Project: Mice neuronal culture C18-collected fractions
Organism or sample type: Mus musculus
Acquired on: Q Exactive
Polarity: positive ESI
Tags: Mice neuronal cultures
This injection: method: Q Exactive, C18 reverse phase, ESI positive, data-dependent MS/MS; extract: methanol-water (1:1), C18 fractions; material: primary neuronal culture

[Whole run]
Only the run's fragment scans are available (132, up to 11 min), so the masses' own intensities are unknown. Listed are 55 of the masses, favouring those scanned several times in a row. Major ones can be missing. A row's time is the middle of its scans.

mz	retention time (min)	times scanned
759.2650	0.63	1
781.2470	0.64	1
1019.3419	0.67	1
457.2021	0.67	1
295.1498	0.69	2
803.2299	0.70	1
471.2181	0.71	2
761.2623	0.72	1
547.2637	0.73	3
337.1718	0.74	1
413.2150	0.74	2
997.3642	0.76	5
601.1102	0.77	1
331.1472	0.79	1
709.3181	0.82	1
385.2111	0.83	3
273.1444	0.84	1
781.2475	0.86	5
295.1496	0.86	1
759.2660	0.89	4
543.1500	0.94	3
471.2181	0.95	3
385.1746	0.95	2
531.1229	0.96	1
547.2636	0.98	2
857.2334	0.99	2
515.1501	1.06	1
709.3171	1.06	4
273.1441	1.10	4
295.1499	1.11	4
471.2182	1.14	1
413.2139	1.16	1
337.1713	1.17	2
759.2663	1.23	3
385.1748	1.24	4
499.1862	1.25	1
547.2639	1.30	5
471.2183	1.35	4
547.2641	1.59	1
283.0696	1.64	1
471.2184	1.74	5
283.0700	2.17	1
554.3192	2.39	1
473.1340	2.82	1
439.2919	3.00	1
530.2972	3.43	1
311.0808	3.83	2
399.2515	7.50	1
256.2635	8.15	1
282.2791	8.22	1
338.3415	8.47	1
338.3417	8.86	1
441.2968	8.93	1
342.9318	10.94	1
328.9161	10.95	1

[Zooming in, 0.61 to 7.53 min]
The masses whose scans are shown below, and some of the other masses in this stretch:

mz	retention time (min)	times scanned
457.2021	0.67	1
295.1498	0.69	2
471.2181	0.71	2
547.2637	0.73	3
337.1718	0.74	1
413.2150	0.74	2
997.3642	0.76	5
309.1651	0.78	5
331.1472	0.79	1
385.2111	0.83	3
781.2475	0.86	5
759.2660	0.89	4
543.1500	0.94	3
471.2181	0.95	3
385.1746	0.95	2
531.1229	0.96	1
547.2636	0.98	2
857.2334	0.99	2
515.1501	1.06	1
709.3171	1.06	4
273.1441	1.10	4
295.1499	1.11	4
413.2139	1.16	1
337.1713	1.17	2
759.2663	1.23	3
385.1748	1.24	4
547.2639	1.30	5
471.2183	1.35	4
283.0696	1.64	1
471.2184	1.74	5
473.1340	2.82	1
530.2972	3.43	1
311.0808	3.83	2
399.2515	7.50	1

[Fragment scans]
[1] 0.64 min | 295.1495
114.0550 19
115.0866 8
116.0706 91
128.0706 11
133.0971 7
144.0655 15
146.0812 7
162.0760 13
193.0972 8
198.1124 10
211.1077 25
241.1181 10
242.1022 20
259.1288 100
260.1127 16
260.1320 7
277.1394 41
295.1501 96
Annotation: C11H23N2O7+; most likely C11H22N2O7 as [M+H]+. No structure assigned.
Annotated peaks: 114.0550 = C5H8NO2+; 115.0866 = C5H11N2O+; 116.0706 = C5H10NO2+; 128.0706 = C6H10NO2+; 133.0971 = C5H13N2O2+; 144.0655 = C6H10NO3+; 146.0812 = C6H12NO3+; 162.0760 = C6H12NO4+; 193.0972 = C10H13N2O2+; 198.1124 = C10H16NO3+; 211.1077 = C10H15N2O3+; 241.1181 = C11H17N2O4+ loss of 3 H2O; 242.1022 = C11H16NO5+ loss of 2 H2O + NH3; 259.1288 = C11H19N2O5+ loss of 2 H2O; 260.1127 = C11H18NO6+ loss of H2O + NH3; 277.1394 = C11H21N2O6+ loss of H2O; 295.1501 = precursor
Structure candidates for C11H22N2O7 [M+H]+, most likely first: NCCCC(NCC(=O)C(O)C(O)C(O)CO)C(=O)O: 0.15; NC(CCCNCC(=O)C(O)C(O)C(O)CO)C(=O)O (in silico): 0.12; NC(CCCNCC1(O)OCC(O)C(O)C1O)C(=O)O: 0.04; not listed: 0.69

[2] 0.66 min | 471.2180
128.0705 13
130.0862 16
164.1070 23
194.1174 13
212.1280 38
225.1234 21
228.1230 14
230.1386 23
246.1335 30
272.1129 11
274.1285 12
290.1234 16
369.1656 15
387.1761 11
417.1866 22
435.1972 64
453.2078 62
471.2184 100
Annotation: [M+H]+ of C18H34N2O12; a weak lead is O=C(O)C(CCCCNCC(=O)C(O)C(O)C(O)CO)NCC(=O)C(O)C(O)C(O)CO or something close to it.
Annotated peaks: 128.0705 = C6H10NO2+; 130.0862 = C6H12NO2+; 164.1070 = C10H14NO+; 194.1174 = C11H16NO2+; 212.1280 = C11H18NO3+; 225.1234 = C11H17N2O3+; 228.1230 = C11H18NO4+; 230.1386 = C11H20NO4+; 246.1335 = C11H20NO5+; 274.1285 = C12H20NO6+; 290.1234 = C12H20NO7+; 369.1656 = C17H25N2O7+; 387.1761 = C17H27N2O8+; 417.1866 = C18H29N2O9+ loss of 3 H2O; 435.1972 = C18H31N2O10+ loss of 2 H2O; 453.2078 = C18H33N2O11+ loss of H2O; 471.2184 = precursor
Structure candidates for C18H34N2O12 [M+H]+, most likely first: O=C(O)C(CCCCNCC(=O)C(O)C(O)C(O)CO)NCC(=O)C(O)C(O)C(O)CO: 0.33; NC(CCCCNCC(=O)C(O)C(OC1OC(CO)C(O)C(O)C1O)C(O)CO)C(=O)O: 0.10; NC(CCCCNCC1(O)OCC(O)C(OC2OC(CO)C(O)C(O)C2O)C1O)C(=O)O: 0.03; not listed: 0.54

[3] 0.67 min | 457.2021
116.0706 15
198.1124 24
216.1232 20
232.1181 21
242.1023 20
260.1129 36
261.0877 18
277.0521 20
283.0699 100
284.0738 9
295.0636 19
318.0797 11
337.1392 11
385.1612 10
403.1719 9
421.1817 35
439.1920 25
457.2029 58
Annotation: Mass differences fit H2O to 439.1920, 2 H2O to 421.1817. Fragments with one fitting formula: 116.0706 C5H10NO2+. No confident formula. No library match.

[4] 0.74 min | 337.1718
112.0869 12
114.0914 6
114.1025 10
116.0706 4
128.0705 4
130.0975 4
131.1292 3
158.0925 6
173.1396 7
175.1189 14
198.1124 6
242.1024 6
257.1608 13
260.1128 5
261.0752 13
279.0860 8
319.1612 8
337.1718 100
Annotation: C12H25N4O7+; most likely C12H24N4O7 as [M+H]+. No structure assigned.
Annotated peaks: 112.0869 = C5H10N3+; 114.0914 = C6H12NO+; 114.1025 = C5H12N3+; 116.0706 = C5H10NO2+; 128.0705 = C6H10NO2+; 130.0975 = C5H12N3O+; 131.1292 = C5H15N4+; 158.0925 = C6H12N3O2+; 173.1396 = C7H17N4O+; 175.1189 = C6H15N4O2+; 198.1124 = C10H16NO3+; 242.1024 = C11H16NO5+; 257.1608 = C11H21N4O3+ loss of CH4O4; 260.1128 = C11H18NO6+ loss of CH7N3O; 319.1612 = C12H23N4O6+ loss of H2O; 337.1718 = precursor
Structure candidates for C12H24N4O7 [M+H]+, most likely first: N2-Fructopyranosylarginine, N=C(N)NCCCC(NCC1(O)OCC(O)C(O)C1O)C(=O)O: 0.17; NC(N)=NCCCC(NC(C=O)C(O)C(O)C(O)CO)C(=O)O (in silico): 0.08; NC(N)=NCCCC(NC1C(O)OC(CO)C(O)C1O)C(=O)O: 0.07; NC(N)=NCCCC(NCC(=O)C(O)C(O)C(O)CO)C(=O)O: 0.06; not listed: 0.62

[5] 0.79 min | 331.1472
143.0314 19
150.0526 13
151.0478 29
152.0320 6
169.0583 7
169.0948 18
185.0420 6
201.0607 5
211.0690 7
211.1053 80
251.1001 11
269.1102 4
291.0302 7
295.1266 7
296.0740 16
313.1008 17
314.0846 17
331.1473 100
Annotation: C12H24N2NaO7+; most likely C12H24N2O7 as [M+Na]+. No structure assigned. Another ion of the same compound would help confirm this.
Annotated peaks: 143.0314 = C4H8NaO4+; 150.0526 = C6H9NNaO2+; 151.0478 = C5H8N2NaO2+; 152.0320 = C5H7NNaO3+; 169.0583 = C5H10N2NaO3+; 169.0948 = C6H14N2NaO2+; 185.0420 = C6H10NaO5+; 211.0690 = C7H12N2NaO4+; 211.1053 = C8H16N2NaO3+; 269.1102 = C10H18N2NaO5+ loss of C2H6O2; 331.1473 = precursor

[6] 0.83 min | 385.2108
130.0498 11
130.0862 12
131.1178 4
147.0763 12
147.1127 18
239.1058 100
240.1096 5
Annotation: Fragments with one fitting formula: 147.1127 C6H15N2O2+, 147.0763 C5H11N2O3+, 130.0862 C6H12NO2+, 130.0498 C5H8NO3+. Ranked ion formulas (unconfirmed): C22H29N2O4+, score 0.40. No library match.

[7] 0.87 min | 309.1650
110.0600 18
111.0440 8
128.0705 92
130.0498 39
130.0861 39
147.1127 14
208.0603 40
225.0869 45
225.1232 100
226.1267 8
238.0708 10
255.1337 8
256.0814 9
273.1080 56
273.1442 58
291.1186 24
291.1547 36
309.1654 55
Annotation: Ion formula C12H25N2O7+; adduct and structure open.
Annotated peaks: 110.0600 = C6H8NO+; 111.0440 = C6H7O2+; 128.0705 = C6H10NO2+; 130.0498 = C5H8NO3+; 130.0861 = C6H12NO2+; 147.1127 = C6H15N2O2+; 225.0869 = C10H13N2O4+; 225.1232 = C11H17N2O3+; 255.1337 = C12H19N2O4+ loss of 3 H2O; 273.1442 = C12H21N2O5+ loss of 2 H2O; 291.1547 = C12H23N2O6+ loss of H2O; 309.1654 = precursor

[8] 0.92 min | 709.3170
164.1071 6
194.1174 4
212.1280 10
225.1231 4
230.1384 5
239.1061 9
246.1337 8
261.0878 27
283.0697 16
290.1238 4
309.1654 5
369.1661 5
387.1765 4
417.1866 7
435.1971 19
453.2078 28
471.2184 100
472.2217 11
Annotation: Fragments with one fitting formula: 164.1071 C10H14NO+. Ranked ion formulas (unconfirmed): C34H49N2O14+, score 0.20. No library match.

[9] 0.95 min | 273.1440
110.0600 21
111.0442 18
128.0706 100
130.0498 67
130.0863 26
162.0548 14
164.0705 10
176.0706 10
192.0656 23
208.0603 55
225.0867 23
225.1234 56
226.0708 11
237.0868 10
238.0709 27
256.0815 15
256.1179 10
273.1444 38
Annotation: Ion formula C12H21N2O5+; adduct and structure open.
Annotated peaks: 110.0600 = C6H8NO+; 111.0442 = C6H7O2+; 128.0706 = C6H10NO2+; 130.0498 = C5H8NO3+; 130.0863 = C6H12NO2+; 162.0548 = C9H8NO2+; 164.0705 = C9H10NO2+; 176.0706 = C10H10NO2+; 192.0656 = C10H10NO3+; 225.0867 = C10H13N2O4+; 225.1234 = C11H17N2O3+ loss of CH4O2; 256.1179 = C12H18NO5+ loss of NH3; 273.1444 = precursor

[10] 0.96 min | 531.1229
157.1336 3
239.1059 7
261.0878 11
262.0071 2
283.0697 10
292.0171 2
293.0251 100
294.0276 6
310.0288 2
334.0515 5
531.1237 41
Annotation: Ranked ion formulas (unconfirmed): C16H29N4O12P2+, score 0.11. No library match.

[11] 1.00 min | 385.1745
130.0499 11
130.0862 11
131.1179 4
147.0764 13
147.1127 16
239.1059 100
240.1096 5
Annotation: Fragments with one fitting formula: 147.1127 C6H15N2O2+, 147.0764 C5H11N2O3+, 130.0862 C6H12NO2+, 130.0499 C5H8NO3+. Ranked ion formulas (unconfirmed): C21H25N2O5+, score 0.31. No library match.

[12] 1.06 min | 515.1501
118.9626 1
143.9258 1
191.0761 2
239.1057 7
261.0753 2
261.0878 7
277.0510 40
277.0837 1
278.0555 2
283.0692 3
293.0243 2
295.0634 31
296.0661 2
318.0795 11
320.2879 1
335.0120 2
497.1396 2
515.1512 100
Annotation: Ranked ion formulas (unconfirmed): C22H31N2O8S2+, score 0.11. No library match.

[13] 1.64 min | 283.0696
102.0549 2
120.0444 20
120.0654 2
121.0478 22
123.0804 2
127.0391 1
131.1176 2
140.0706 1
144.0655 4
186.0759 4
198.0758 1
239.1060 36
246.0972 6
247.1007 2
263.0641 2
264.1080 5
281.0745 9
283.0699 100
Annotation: Fragments with one fitting formula: 144.0655 C6H10NO3+, 131.1176 C6H15N2O+. No confident formula. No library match.

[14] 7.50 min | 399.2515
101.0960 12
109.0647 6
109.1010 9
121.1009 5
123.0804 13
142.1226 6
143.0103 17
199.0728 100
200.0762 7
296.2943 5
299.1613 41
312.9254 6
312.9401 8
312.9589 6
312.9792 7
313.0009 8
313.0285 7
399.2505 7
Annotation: [M+H]+ of C18H39O7P, probably Tri(butoxyethyl)phosphate, CCCCOCCOP(=O)(OCCOCCCC)OCCOCCCC. Likely class: Organic phosphoric acids and derivatives.
Annotated peaks: 101.0960 = C6H13O+; 109.0647 = C7H9O+; 109.1010 = C8H13+; 121.1009 = C9H13+; 123.0804 = C8H11O+; 143.0103 = C2H8O5P+; 199.0728 = C6H16O5P+; 299.1613 = C12H28O6P+; 399.2505 = precursor
Structure candidates for C18H39O7P [M+H]+, most likely first: Tri(butoxyethyl)phosphate, CCCCOCCOP(=O)(OCCOCCCC)OCCOCCCC: 0.88; not listed: 0.12

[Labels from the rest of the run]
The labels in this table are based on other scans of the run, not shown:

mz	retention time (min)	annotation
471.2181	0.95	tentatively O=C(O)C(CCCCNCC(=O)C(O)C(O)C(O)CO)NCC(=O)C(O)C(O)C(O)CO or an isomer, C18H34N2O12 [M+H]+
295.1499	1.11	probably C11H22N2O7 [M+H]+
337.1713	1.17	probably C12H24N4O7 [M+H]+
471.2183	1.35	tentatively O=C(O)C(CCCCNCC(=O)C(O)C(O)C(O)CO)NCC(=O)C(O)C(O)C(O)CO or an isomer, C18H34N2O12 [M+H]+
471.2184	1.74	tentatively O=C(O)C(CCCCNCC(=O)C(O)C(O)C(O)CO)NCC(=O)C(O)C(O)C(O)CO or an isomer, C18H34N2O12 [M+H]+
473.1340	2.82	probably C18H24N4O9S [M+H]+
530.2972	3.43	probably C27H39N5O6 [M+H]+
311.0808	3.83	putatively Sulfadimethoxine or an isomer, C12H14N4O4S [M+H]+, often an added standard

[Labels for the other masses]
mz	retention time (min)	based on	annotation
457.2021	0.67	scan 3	unknown
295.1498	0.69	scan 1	probably C11H22N2O7 [M+H]+
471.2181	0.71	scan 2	tentatively O=C(O)C(CCCCNCC(=O)C(O)C(O)C(O)CO)NCC(=O)C(O)C(O)C(O)CO or an isomer, C18H34N2O12 [M+H]+
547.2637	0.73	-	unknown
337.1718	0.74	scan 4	probably C12H24N4O7 [M+H]+
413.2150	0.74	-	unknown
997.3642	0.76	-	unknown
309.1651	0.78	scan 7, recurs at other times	C12H25N2O7+ (perhaps background, or a peak's tail)
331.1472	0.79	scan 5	probably C12H24N2O7 [M+Na]+
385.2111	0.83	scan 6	unknown
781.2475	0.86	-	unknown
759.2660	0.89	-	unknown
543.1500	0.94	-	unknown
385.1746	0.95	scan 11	unknown
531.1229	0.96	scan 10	unknown
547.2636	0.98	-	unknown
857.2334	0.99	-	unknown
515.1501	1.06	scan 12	unknown
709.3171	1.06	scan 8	unknown
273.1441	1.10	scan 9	C12H21N2O5+
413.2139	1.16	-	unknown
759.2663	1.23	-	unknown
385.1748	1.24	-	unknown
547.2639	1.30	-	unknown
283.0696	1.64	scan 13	unknown
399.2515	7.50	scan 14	likely Tri(butoxyethyl)phosphate, C18H39O7P [M+H]+, usually a lab contaminant